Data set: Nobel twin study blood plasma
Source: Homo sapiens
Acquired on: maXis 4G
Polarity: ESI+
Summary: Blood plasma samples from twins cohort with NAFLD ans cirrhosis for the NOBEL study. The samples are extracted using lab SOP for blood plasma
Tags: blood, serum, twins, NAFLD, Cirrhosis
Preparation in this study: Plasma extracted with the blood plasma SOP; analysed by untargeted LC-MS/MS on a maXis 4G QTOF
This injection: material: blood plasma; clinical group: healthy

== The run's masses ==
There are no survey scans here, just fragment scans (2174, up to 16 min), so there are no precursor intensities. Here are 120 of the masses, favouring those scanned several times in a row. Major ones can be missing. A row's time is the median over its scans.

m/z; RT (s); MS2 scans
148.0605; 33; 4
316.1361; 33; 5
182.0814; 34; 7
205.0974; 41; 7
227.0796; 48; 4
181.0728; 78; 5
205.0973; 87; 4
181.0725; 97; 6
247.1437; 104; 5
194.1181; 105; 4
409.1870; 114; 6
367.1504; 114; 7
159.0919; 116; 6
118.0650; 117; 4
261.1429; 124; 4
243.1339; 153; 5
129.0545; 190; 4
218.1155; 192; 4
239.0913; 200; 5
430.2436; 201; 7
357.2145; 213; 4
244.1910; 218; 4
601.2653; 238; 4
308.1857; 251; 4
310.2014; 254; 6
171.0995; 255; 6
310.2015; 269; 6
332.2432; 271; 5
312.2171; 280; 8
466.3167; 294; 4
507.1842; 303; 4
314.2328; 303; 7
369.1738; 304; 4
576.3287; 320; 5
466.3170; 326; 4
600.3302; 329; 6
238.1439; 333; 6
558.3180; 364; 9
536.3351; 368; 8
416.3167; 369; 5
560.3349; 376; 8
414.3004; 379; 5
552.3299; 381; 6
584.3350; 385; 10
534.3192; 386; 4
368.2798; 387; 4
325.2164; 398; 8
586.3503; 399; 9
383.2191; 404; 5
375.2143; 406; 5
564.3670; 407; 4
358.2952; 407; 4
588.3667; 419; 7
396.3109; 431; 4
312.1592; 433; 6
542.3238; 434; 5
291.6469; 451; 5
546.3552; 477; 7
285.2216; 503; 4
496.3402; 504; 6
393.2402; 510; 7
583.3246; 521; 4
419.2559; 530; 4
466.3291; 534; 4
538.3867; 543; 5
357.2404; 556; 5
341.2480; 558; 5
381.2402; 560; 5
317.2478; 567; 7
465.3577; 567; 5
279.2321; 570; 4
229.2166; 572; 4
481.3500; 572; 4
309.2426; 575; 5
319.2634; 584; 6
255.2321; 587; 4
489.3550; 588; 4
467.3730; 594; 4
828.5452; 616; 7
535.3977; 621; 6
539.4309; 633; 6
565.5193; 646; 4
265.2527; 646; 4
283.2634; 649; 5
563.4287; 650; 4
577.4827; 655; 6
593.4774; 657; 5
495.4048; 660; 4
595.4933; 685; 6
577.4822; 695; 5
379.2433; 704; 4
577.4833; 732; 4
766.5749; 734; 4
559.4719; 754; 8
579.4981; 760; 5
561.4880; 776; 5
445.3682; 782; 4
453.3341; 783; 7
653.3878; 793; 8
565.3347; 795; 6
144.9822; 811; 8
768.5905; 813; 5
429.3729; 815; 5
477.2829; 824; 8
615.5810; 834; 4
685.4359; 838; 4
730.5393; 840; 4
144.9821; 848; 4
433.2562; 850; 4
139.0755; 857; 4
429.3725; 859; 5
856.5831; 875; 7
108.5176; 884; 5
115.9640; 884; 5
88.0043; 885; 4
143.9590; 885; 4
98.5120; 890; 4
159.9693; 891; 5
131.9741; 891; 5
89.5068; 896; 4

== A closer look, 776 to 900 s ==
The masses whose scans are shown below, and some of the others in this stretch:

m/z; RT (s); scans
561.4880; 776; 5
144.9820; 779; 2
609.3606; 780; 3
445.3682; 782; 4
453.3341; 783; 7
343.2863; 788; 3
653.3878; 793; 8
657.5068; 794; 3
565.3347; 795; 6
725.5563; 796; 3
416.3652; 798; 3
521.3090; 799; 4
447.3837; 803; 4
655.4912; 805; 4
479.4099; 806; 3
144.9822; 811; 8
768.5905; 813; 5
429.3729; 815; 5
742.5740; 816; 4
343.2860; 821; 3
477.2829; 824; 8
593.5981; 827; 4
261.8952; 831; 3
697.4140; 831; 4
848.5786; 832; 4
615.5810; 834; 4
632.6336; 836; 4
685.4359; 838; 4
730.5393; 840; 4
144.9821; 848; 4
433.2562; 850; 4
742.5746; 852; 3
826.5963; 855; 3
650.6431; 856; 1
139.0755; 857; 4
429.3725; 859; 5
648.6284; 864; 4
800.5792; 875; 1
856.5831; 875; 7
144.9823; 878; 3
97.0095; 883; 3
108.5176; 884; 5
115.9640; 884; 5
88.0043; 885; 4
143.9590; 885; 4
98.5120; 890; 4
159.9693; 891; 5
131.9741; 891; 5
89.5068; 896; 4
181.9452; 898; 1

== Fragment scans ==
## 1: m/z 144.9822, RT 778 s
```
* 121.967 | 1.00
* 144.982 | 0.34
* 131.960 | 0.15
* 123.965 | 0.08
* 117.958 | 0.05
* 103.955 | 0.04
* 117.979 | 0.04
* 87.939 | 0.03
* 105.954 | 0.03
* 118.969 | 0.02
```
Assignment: Likely inorganic or metal-containing ion.

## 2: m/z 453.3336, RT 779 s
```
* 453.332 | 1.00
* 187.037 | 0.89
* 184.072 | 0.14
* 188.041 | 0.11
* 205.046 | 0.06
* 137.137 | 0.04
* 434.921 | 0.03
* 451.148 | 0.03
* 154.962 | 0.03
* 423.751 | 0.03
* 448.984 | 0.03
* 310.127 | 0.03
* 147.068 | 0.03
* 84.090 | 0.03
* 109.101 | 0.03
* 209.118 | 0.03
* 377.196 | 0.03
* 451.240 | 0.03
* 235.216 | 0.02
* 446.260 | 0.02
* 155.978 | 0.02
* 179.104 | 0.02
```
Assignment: Best ion formula, uncertain: C28H46NaO3+. Another ion of the same compound would help confirm this.

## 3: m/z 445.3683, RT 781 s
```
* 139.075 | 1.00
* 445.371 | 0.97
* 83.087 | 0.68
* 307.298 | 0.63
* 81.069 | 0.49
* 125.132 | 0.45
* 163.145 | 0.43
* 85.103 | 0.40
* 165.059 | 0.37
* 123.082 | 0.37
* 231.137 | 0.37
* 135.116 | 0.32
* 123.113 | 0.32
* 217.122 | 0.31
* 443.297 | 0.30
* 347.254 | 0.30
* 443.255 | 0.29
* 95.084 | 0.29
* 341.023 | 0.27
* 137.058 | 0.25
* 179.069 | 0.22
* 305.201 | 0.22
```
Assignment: Low-mass fragments fit 125.132 C9H17+.

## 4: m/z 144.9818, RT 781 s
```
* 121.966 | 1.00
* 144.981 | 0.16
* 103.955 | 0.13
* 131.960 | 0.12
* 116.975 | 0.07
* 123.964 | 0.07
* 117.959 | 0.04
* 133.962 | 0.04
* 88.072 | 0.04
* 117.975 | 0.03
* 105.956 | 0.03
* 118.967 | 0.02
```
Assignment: Likely inorganic or metal-containing ion.

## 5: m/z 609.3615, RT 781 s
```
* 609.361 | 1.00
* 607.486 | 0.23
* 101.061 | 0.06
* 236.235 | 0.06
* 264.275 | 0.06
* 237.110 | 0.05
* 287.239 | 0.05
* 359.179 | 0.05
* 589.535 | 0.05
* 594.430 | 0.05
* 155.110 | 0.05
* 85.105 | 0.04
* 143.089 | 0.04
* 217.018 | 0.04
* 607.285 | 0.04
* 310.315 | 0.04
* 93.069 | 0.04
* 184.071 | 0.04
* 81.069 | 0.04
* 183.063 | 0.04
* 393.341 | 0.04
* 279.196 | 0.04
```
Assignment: Low-mass fragments fit 93.069 C7H9+.

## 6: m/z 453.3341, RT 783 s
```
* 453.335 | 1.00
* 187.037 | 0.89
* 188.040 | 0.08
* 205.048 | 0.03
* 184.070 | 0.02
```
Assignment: Best ion formula, uncertain: C28H46NaO3+.
Structure candidates for C28H46O3 [M+Na]+, most likely first:
Cc1c(O)cc2c(c1C=O)OC(C)(CCCC(C)CCCC(C)CCCC(C)C)CC2 (0.11)
Cc1cc(O)c(C=O)c2c1OC(C)(CCCC(C)CCCC(C)CCCC(C)C)CC2 (0.10)
CC(=O)c1c(O)ccc2c1OC(C)(CCCC(C)CCCC(C)CCCC(C)C)CC2 (0.06)
CC(=O)c1cc2c(cc1O)OC(C)(CCCC(C)CCCC(C)CCCC(C)C)CC2 (0.04)
other (0.69)

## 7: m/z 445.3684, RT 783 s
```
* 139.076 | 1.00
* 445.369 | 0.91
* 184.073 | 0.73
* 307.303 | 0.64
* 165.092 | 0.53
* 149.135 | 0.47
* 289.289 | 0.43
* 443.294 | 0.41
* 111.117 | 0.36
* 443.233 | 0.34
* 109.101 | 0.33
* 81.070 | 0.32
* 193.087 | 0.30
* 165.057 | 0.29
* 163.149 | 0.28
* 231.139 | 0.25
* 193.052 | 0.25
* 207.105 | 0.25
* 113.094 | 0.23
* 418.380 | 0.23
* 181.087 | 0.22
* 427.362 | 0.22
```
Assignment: Low-mass fragments fit 111.117 C8H15+, 109.101 C8H13+, 81.070 C6H9+.

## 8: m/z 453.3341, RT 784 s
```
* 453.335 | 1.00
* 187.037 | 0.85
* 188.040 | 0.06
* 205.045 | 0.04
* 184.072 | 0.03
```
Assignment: Best ion formula, uncertain: C28H46NaO3+.
Structure candidates for C28H46O3 [M+Na]+, most likely first:
Cc1c(O)cc2c(c1C=O)OC(C)(CCCC(C)CCCC(C)CCCC(C)C)CC2 (0.11)
Cc1cc(O)c(C=O)c2c1OC(C)(CCCC(C)CCCC(C)CCCC(C)C)CC2 (0.10)
CC(=O)c1c(O)ccc2c1OC(C)(CCCC(C)CCCC(C)CCCC(C)C)CC2 (0.06)
CC(=O)c1cc2c(cc1O)OC(C)(CCCC(C)CCCC(C)CCCC(C)C)CC2 (0.04)
other (0.69)

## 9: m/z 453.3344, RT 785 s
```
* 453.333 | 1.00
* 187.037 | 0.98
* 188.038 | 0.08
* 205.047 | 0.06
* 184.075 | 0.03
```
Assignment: Best ion formula, uncertain: C28H46NaO3+.
Structure candidates for C28H46O3 [M+Na]+, most likely first:
Cc1c(O)cc2c(c1C=O)OC(C)(CCCC(C)CCCC(C)CCCC(C)C)CC2 (0.11)
Cc1cc(O)c(C=O)c2c1OC(C)(CCCC(C)CCCC(C)CCCC(C)C)CC2 (0.10)
CC(=O)c1c(O)ccc2c1OC(C)(CCCC(C)CCCC(C)CCCC(C)C)CC2 (0.06)
CC(=O)c1cc2c(cc1O)OC(C)(CCCC(C)CCCC(C)CCCC(C)C)CC2 (0.04)
other (0.69)

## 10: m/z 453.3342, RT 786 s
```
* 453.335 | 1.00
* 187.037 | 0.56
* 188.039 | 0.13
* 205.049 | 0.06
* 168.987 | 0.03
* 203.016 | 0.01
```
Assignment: Best ion formula, uncertain: C28H46NaO3+. Another ion of the same compound would help confirm this.

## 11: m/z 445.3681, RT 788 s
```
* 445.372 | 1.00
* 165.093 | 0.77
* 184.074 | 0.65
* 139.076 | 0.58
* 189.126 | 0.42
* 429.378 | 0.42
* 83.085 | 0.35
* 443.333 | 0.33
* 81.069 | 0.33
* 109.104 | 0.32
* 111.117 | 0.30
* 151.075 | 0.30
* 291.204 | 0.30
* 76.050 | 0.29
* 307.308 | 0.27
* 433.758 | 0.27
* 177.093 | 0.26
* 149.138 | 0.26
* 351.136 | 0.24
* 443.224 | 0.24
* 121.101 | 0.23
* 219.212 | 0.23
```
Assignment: Low-mass fragments fit 139.076 C8H11O2+, 121.101 C9H13+, 111.117 C8H15+, 83.085 C6H11+, 81.069 C6H9+.

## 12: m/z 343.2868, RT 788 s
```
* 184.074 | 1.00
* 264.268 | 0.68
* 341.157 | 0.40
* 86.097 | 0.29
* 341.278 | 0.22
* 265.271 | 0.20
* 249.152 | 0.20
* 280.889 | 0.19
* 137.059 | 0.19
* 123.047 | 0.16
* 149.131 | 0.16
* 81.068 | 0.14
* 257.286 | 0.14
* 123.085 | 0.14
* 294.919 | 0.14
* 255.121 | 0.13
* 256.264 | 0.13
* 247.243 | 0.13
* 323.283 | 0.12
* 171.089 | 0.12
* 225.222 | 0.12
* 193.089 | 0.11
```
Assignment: Losses from the precursor: C3H2O3 to 257.286. Low-mass fragments fit 86.097 C5H12N+.

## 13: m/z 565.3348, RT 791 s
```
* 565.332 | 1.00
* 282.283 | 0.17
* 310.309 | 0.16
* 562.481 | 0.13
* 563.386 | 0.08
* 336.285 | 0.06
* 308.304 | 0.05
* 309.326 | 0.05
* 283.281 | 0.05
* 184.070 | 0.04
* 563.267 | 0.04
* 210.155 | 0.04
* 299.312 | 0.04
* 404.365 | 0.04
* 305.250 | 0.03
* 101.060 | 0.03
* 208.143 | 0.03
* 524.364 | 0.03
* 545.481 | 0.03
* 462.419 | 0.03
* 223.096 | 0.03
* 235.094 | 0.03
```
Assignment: Low-mass fragments fit 101.060 C5H9O2+.

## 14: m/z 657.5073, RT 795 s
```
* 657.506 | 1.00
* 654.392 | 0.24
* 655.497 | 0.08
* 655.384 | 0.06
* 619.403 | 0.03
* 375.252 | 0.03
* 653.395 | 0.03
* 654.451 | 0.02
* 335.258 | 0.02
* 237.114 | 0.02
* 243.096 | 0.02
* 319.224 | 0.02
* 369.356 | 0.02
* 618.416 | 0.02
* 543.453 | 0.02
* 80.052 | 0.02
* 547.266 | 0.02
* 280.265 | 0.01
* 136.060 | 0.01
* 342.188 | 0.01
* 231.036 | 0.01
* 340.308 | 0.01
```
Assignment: Best ion formula, uncertain: C39H70NaO6+. The call may need more than this one scan.

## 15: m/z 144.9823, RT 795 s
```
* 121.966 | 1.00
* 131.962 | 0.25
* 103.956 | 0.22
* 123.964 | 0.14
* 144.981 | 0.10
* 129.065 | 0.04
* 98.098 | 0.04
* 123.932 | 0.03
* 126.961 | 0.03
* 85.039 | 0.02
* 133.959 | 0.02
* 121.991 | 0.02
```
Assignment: Likely inorganic or metal-containing ion.

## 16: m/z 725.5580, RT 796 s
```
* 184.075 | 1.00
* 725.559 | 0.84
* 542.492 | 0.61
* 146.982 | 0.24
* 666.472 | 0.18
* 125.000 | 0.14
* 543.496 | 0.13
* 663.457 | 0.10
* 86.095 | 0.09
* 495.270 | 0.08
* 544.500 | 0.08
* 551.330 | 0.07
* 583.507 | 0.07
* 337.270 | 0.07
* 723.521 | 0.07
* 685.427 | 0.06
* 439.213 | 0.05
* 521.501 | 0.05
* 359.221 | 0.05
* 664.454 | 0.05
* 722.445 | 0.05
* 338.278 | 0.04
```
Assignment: Best ion formula, uncertain: C41H78N2O6P+.

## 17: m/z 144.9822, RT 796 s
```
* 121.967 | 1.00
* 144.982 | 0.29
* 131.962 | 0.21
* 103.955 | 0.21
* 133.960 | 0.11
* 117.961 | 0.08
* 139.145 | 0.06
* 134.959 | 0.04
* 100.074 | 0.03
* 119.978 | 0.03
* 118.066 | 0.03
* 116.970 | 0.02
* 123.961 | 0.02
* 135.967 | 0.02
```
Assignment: Likely inorganic or metal-containing ion.

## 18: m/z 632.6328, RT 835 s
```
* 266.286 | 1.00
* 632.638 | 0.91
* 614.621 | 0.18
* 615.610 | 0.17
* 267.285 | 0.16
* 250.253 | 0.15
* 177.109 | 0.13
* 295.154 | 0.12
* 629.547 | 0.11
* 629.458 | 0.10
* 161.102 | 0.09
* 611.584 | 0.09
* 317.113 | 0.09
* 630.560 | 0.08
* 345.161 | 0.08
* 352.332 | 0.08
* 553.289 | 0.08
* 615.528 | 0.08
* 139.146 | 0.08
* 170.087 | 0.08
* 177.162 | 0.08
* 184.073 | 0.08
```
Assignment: Losses from the precursor: H2O to 614.621.

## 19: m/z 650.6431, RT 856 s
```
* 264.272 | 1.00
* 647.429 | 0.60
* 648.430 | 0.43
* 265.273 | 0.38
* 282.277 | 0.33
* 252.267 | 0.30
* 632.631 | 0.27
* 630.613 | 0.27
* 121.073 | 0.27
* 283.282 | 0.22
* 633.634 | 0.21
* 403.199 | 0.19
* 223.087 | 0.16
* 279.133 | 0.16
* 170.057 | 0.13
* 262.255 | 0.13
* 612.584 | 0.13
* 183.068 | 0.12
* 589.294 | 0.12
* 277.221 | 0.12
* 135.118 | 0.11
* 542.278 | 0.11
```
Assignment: Best ion formula, uncertain: C42H84NO3+. Much of the strong signal is not assigned to this ion.

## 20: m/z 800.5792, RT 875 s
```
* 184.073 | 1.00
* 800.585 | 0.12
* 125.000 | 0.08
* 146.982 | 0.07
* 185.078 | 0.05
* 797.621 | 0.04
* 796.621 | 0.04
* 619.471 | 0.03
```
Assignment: Likely the lipid PC 36:3;O (C44H82NO9P, [M+H]+).

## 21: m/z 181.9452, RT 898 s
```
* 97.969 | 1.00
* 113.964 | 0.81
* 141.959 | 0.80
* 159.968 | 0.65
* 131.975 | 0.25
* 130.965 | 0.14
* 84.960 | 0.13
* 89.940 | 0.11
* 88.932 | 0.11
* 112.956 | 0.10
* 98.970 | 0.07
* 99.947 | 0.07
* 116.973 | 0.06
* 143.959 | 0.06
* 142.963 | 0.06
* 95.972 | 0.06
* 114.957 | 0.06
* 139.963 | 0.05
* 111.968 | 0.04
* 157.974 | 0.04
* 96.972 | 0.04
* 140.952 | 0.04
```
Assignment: Likely inorganic or metal-containing ion.

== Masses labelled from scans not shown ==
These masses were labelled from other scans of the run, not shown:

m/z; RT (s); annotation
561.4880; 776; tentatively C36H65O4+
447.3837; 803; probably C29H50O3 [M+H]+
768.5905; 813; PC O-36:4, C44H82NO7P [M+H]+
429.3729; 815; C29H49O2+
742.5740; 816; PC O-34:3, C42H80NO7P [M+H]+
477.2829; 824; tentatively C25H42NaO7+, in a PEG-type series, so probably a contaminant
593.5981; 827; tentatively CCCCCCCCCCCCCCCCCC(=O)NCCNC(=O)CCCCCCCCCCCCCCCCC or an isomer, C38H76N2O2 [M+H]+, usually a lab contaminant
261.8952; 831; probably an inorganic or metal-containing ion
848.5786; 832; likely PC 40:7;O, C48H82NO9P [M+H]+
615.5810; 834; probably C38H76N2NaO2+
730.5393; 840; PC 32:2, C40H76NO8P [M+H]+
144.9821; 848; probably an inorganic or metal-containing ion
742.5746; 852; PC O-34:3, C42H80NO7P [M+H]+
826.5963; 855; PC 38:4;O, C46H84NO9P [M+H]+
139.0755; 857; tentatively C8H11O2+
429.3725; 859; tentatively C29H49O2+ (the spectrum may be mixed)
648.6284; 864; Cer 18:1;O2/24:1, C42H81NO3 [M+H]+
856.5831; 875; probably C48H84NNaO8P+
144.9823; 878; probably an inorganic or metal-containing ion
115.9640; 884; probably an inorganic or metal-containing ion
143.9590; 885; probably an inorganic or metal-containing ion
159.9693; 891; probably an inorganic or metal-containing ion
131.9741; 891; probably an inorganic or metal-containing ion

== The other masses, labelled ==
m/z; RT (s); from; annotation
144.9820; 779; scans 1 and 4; probably an inorganic or metal-containing ion
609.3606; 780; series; probably an ethoxylated polymer, in a series 44.026 Da apart in neutral mass
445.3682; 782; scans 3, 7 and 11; unlabelled
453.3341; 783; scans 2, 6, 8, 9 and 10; tentatively C28H46NaO3+
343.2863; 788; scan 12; unlabelled
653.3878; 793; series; probably an ethoxylated polymer, in a series 44.026 Da apart in neutral mass
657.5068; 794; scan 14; tentatively C39H70NaO6+
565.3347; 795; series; probably an ethoxylated polymer, in a series 44.026 Da apart in neutral mass
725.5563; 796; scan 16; tentatively C41H78N2O6P+
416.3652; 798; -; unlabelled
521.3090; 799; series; probably an ethoxylated polymer, in a series 44.026 Da apart in neutral mass
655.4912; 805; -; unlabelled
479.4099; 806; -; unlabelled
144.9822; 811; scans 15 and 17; probably an inorganic or metal-containing ion
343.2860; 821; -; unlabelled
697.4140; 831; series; probably an ethoxylated polymer, in a series 44.026 Da apart in neutral mass
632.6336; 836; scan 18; unlabelled
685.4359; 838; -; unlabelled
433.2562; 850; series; probably an ethoxylated polymer, in a series 44.026 Da apart in neutral mass
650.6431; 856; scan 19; tentatively C42H84NO3+ (the spectrum may be mixed)
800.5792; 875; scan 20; likely PC 36:3;O, C44H82NO9P [M+H]+
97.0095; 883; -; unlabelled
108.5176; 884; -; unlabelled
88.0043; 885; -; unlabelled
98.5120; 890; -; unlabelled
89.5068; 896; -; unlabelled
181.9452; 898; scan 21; probably an inorganic or metal-containing ion